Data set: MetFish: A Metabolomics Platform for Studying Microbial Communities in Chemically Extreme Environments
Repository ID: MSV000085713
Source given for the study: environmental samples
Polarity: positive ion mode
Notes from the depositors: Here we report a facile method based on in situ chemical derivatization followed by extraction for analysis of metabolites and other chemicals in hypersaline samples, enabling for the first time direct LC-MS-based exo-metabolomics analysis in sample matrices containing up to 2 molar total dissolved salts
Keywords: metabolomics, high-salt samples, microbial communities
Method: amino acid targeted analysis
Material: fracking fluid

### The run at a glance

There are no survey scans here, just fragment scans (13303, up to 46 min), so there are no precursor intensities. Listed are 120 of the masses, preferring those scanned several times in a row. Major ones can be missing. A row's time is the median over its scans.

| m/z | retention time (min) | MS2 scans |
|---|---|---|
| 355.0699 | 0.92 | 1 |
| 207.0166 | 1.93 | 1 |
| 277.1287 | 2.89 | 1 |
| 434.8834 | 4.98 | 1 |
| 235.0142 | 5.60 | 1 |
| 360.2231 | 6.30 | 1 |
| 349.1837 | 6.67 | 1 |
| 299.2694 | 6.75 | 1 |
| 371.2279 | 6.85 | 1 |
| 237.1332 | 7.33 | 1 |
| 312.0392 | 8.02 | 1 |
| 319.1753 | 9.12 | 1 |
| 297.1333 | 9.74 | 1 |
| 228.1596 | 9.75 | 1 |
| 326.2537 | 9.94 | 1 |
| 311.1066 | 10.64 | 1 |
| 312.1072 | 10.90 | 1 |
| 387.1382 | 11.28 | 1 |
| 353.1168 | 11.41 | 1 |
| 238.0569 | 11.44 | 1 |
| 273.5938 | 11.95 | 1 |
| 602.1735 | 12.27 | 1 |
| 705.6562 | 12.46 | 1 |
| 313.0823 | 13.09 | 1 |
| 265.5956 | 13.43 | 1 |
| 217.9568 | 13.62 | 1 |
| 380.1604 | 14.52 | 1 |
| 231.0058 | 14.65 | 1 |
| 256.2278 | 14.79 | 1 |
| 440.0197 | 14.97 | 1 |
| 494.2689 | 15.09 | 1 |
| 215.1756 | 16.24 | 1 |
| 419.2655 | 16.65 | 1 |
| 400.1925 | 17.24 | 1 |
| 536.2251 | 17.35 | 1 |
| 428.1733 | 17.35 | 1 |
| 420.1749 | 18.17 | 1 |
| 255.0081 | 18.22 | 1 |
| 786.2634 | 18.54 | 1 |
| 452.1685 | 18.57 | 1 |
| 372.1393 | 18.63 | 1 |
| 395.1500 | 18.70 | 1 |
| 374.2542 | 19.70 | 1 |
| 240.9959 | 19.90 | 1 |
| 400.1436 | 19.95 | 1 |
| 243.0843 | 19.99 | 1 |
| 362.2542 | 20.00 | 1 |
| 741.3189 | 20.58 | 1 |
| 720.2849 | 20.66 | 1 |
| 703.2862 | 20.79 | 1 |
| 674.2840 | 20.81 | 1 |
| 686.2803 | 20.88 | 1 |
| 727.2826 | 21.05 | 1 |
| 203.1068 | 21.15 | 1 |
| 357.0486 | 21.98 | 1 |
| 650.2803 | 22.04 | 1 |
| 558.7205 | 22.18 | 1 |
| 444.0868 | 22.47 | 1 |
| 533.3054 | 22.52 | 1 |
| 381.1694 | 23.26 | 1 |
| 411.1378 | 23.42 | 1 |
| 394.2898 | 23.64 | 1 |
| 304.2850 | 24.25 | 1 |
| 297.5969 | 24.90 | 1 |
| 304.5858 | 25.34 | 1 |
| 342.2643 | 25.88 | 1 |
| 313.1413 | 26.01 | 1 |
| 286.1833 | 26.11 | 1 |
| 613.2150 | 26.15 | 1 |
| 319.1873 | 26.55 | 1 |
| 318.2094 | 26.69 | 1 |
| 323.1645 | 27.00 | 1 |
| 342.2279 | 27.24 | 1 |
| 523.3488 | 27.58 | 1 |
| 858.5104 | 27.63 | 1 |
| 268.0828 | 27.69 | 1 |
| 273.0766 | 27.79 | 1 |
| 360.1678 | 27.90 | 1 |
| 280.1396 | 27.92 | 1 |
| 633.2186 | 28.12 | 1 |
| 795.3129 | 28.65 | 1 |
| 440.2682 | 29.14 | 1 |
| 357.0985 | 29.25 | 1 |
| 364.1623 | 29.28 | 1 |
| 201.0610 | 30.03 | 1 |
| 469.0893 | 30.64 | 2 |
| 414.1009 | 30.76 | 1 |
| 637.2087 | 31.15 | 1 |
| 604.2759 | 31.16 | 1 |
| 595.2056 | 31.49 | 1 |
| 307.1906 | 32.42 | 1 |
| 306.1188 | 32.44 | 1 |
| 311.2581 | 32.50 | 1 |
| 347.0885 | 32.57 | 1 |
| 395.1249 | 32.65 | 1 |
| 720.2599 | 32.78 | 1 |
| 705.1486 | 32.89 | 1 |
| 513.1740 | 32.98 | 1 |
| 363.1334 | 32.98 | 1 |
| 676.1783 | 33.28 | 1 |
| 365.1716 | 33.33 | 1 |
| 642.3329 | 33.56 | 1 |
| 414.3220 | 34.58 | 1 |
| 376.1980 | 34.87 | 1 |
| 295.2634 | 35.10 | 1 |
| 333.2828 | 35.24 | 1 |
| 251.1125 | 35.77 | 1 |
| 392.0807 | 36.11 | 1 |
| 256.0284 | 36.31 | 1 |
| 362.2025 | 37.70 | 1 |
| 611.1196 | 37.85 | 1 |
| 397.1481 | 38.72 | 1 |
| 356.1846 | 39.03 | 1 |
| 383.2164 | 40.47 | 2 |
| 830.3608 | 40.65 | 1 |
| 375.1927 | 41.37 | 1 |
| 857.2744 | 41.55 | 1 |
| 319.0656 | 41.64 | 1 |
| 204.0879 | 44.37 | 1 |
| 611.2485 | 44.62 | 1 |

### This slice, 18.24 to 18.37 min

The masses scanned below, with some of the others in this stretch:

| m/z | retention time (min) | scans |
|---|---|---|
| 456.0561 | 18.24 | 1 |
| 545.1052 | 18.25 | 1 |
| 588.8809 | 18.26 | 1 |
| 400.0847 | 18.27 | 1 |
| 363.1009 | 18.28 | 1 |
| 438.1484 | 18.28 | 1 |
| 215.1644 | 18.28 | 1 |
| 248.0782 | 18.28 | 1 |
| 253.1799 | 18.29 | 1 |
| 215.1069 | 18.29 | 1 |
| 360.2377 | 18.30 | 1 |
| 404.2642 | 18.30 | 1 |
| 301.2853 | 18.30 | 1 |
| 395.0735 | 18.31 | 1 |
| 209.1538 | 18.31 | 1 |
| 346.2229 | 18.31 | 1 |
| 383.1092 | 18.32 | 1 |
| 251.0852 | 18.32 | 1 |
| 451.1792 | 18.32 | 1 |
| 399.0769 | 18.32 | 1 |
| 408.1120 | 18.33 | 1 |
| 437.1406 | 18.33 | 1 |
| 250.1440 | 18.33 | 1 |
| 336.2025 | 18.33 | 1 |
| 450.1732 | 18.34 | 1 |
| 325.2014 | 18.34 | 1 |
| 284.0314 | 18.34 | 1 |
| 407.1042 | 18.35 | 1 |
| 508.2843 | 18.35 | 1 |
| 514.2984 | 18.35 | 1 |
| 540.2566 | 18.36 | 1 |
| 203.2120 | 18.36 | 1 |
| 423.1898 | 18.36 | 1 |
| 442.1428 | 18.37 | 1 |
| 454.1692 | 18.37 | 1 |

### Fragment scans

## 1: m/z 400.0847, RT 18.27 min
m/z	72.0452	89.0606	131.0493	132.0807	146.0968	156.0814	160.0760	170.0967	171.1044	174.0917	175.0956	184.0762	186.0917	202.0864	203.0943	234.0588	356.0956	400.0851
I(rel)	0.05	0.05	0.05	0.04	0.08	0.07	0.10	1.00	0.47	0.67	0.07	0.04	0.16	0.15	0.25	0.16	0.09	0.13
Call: Low-mass fragments fit 156.0814 C11H10N+, 146.0968 C10H12N+. Formula candidates: C20H18NO6S+, score 0.24.

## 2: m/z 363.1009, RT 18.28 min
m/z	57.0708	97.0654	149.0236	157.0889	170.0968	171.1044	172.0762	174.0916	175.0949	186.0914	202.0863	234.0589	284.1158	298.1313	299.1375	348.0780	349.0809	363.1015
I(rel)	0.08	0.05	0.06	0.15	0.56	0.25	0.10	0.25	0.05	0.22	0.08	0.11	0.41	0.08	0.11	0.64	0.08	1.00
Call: Losses from the precursor: C5H7NO3 to 234.0589. Likely formula C17H18N2O5S ([M+H]+, ion C17H19N2O5S+).
Ranked candidates:
CN(C)c1cccc2c(S(=O)(=O)N3C(=O)CCC3C(=O)O)cccc12 as [M+H]+ (in silico): 0.06
CN(C)c1cccc2c(S(=O)(=O)NC(CCC(=O)O)C(=O)O)cccc12 as [M+H-H2O]+: 0.05
none of these: 0.89

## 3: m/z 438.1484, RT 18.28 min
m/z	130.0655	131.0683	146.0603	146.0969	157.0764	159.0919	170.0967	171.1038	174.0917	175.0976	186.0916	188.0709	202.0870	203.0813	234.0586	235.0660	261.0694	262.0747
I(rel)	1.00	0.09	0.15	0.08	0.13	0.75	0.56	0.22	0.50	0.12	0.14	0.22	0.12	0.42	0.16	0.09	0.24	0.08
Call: [M+H]+ of C23H23N3O4S; best candidate, uncertain: CN(C)c1cccc2c(S(=O)(=O)NC(Cc3c[nH]c4ccccc34)C(=O)O)cccc12. Likely class: Naphthalenes.
Ranked candidates for C23H23N3O4S [M+H]+:
CN(C)c1cccc2c(S(=O)(=O)NC(Cc3c[nH]c4ccccc34)C(=O)O)cccc12: 0.59
none of these: 0.41

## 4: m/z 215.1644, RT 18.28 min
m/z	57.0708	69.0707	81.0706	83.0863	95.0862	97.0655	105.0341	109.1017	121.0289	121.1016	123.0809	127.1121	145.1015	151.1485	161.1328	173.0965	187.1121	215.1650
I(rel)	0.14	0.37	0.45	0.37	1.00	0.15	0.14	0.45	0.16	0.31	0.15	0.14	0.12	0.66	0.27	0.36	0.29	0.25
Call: Likely formula C12H22O3 ([M+H]+, ion C12H23O3+).

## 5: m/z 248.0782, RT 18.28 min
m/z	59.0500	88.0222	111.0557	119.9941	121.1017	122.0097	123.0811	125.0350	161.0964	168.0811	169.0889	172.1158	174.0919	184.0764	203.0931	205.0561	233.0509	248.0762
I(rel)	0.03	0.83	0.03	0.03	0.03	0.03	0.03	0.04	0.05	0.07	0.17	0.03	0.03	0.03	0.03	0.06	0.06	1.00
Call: Formula candidates: C10H18NO2S2+, score 0.35.

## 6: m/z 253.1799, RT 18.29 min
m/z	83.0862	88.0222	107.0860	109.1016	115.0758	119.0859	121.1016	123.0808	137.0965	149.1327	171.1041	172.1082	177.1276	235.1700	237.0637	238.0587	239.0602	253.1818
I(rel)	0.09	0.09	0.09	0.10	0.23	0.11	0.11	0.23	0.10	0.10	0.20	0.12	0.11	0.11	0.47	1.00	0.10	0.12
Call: Losses from the precursor: H2O to 235.1700. Likely formula C15H24O3 ([M+H]+, ion C15H25O3+).

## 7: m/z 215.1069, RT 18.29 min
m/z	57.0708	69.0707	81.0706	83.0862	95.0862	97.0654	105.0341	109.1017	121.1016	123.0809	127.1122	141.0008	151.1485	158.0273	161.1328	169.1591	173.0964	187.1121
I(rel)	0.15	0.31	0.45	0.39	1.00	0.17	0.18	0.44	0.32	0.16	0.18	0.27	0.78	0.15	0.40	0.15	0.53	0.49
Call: Likely formula C14H14O2 ([M+H]+, ion C14H15O2+).
Ranked candidates for C14H14O2 [M+H]+:
Hydrobenzoin, OC(c1ccccc1)C(O)c1ccccc1: 0.12
Bisphenol E, CC(c1ccc(O)cc1)c1ccc(O)cc1: 0.04
[(1R)-1-naphthalen-2-ylethyl] acetate, CC(=O)OC(C)c1ccc2ccccc2c1: 0.03
none of these: 0.81

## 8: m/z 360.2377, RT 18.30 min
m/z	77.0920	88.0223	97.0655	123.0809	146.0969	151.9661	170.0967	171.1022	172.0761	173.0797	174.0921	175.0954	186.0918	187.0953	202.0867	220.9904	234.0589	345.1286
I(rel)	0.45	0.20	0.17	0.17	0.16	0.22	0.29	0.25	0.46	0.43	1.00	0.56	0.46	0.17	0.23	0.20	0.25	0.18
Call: Low-mass fragments fit 146.0969 C10H12N+, 123.0809 C8H11O+, 97.0655 C6H9O+.

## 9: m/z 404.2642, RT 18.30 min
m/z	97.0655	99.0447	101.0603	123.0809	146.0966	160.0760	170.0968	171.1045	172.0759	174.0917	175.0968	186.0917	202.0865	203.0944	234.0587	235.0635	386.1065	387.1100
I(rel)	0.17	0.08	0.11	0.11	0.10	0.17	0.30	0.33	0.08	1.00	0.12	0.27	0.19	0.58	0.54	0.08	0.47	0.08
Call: Low-mass fragments fit 146.0966 C10H12N+, 123.0809 C8H11O+, 101.0603 C5H9O2+, 99.0447 C5H7O2+, 97.0655 C6H9O+.

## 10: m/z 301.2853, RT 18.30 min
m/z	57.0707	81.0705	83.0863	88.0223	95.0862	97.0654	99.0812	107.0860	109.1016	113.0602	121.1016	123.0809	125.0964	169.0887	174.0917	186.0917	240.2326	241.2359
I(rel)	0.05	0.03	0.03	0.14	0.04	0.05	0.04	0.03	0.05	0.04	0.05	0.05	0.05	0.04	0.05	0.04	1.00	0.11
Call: Likely formula C17H36N2O2 ([M+H]+, ion C17H37N2O2+).

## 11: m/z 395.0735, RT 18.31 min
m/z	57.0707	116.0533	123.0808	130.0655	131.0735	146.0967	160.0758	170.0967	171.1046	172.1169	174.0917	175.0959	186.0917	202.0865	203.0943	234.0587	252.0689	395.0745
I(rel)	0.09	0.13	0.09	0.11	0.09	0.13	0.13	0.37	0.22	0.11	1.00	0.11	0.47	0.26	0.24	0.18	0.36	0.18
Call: Ion formula probably C17H19N2O5S2+.

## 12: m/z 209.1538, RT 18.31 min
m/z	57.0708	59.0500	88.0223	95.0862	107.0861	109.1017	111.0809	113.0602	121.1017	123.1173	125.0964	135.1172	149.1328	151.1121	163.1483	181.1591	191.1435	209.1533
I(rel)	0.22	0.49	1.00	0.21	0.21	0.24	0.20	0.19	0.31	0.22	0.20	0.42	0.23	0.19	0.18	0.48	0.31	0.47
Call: Losses from the precursor: H2O to 191.1435, CO to 181.1591, CH2O2 to 163.1483, C2H4O2 to 149.1328. Likely formula C13H20O2 ([M+H]+, ion C13H21O2+).

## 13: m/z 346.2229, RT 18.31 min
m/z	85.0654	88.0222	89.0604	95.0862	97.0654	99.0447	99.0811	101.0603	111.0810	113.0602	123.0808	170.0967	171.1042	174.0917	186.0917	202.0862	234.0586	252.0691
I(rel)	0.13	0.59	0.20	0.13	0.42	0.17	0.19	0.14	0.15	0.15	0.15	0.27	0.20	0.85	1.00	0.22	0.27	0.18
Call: Ion formula probably C17H32NO6+.

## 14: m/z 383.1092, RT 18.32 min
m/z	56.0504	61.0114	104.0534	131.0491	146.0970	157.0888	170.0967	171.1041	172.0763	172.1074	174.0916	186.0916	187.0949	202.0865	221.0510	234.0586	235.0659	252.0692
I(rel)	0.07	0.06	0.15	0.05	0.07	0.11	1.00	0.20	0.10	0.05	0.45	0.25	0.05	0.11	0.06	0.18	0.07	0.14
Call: [M+H]+ of C17H22N2O4S2; best candidate, uncertain: CSCCC(NS(=O)(=O)c1cccc2c(N(C)C)cccc12)C(=O)O.
Ranked candidates for C17H22N2O4S2 [M+H]+:
CSCCC(NS(=O)(=O)c1cccc2c(N(C)C)cccc12)C(=O)O: 0.59
none of these: 0.41

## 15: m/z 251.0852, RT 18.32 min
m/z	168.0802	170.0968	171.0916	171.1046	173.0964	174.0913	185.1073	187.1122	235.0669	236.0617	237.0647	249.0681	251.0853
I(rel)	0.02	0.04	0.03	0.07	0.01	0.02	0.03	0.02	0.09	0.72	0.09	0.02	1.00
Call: [M+H]+ of C12H14N2O2S: Dansylamide, CN(C)c1cccc2c(S(N)(=O)=O)cccc12, or an isomer much like it. Likely class: Naphthalenes.
Ranked candidates for C12H14N2O2S [M+H]+:
Dansylamide, CN(C)c1cccc2c(S(N)(=O)=O)cccc12: 0.48
none of these: 0.52

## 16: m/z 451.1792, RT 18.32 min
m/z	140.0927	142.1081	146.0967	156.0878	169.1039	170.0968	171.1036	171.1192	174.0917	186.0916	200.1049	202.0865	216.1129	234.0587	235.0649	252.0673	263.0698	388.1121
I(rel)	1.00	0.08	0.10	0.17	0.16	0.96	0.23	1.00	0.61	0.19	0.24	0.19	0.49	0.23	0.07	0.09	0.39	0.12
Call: Low-mass fragments fit 146.0967 C10H12N+.

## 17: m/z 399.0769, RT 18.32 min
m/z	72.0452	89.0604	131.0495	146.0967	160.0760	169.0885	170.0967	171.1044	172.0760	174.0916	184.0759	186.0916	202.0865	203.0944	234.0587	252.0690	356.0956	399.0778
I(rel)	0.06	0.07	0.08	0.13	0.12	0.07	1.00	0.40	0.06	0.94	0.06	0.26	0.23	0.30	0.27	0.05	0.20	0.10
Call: Low-mass fragments fit 146.0967 C10H12N+, 89.0604 C4H9O2+, 72.0452 C3H6NO+.

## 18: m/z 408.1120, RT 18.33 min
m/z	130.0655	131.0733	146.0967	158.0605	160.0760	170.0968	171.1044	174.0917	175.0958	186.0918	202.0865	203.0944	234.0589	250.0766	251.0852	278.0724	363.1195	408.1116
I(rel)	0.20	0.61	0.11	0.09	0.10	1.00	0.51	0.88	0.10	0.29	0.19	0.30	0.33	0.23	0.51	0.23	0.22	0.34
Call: Likely calcium adduct ion: CaC13H26N3O7S+.

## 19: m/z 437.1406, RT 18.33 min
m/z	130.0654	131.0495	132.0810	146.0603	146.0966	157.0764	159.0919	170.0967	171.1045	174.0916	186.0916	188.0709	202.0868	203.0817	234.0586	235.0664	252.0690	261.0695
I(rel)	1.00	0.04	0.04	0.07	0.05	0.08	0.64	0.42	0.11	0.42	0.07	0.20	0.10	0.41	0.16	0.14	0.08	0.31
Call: Low-mass fragments fit 159.0919 C10H11N2+, 157.0764 C10H9N2+, 146.0966 C10H12N+, 130.0654 C9H8N+. Commonly read as 159.0919 (tryptophan immonium), 130.0654 (indole methylene), though other structures fit.

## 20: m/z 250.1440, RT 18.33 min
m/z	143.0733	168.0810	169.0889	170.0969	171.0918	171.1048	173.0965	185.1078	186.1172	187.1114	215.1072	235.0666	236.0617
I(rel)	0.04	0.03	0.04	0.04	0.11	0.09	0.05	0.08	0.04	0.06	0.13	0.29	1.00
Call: Losses from the precursor: H2O + NH3 to 215.1072. Ion formula C14H20NO3+; adduct and structure open. Another ion of the same compound would help confirm this. Much of the strong signal is not assigned to this ion.

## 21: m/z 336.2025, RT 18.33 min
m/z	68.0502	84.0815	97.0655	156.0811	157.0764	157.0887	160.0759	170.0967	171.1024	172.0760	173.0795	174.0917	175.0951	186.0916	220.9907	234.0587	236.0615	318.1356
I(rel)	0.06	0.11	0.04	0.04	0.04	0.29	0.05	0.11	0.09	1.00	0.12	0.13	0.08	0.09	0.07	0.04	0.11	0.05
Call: Ion formula probably C15H30NO7+. Another ion of the same compound would help confirm this.

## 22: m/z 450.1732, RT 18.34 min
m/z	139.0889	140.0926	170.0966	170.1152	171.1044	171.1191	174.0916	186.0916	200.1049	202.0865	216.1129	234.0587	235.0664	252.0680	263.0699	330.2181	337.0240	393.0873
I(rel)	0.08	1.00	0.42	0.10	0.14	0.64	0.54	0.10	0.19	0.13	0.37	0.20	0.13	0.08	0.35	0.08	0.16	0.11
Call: Unassigned.

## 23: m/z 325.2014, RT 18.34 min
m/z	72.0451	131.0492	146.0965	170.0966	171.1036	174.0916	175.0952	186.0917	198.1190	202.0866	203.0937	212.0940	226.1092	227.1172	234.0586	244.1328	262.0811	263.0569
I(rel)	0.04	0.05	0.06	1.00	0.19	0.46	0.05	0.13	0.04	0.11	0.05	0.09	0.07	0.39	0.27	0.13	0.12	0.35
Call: Low-mass fragments fit 146.0965 C10H12N+.

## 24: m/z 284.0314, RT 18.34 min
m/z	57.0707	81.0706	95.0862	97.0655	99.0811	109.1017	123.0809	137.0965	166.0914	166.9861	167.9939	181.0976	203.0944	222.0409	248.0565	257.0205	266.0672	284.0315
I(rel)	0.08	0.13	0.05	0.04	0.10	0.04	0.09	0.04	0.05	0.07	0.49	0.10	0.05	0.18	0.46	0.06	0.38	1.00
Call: Losses from the precursor: HCN to 257.0205, HCl to 248.0565. Low-mass fragments fit 97.0655 C6H9O+, 81.0706 C6H9+, 57.0707 C4H9+.

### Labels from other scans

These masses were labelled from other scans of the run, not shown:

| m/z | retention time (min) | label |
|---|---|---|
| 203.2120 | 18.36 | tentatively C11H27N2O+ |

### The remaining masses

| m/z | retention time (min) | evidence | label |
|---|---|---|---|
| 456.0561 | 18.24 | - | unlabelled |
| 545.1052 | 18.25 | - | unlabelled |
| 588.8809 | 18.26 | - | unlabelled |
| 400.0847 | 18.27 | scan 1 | unlabelled |
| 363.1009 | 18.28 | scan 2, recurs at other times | probably C17H18N2O5S [M+H]+ (perhaps background, or a peak's tail) |
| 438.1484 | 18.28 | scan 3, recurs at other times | tentatively CN(C)c1cccc2c(S(=O)(=O)NC(Cc3c[nH]c4ccccc34)C(=O)O)cccc12, C23H23N3O4S [M+H]+ (perhaps background, or a peak's tail) |
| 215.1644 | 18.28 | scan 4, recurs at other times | probably C12H22O3 [M+H]+ (perhaps background, or a peak's tail) |
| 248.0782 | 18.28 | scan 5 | unlabelled |
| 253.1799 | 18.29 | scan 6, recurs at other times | probably C15H24O3 [M+H]+ (perhaps background, or a peak's tail) |
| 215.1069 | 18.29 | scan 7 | probably C14H14O2 [M+H]+ |
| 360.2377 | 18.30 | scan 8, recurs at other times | unlabelled (perhaps background, or a peak's tail) |
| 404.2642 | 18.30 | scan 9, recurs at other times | unlabelled (perhaps background, or a peak's tail) |
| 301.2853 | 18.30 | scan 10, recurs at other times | probably C17H36N2O2 [M+H]+ (perhaps background, or a peak's tail) |
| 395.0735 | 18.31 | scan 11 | tentatively C17H19N2O5S2+ |
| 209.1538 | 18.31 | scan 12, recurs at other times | probably C13H20O2 [M+H]+ (perhaps background, or a peak's tail) |
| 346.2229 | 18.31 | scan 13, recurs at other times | tentatively C17H32NO6+ (perhaps background, or a peak's tail) |
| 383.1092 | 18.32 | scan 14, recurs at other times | tentatively CSCCC(NS(=O)(=O)c1cccc2c(N(C)C)cccc12)C(=O)O, C17H22N2O4S2 [M+H]+ (perhaps background, or a peak's tail) |
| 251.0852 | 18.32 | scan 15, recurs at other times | Dansylamide or an isomer, C12H14N2O2S [M+H]+ (perhaps background, or a peak's tail) |
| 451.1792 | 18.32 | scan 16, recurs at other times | unlabelled (perhaps background, or a peak's tail) |
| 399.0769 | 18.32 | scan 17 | unlabelled |
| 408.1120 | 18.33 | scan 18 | probably a calcium adduct ion |
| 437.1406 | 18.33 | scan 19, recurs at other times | unlabelled (perhaps background, or a peak's tail) |
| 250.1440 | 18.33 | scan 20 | probably C14H20NO3+ (the spectrum may be mixed) |
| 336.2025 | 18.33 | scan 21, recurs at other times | tentatively C15H30NO7+ (perhaps background, or a peak's tail) |
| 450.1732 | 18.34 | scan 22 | unlabelled |
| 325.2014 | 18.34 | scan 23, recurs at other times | unlabelled (perhaps background, or a peak's tail) |
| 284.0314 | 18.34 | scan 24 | unlabelled |
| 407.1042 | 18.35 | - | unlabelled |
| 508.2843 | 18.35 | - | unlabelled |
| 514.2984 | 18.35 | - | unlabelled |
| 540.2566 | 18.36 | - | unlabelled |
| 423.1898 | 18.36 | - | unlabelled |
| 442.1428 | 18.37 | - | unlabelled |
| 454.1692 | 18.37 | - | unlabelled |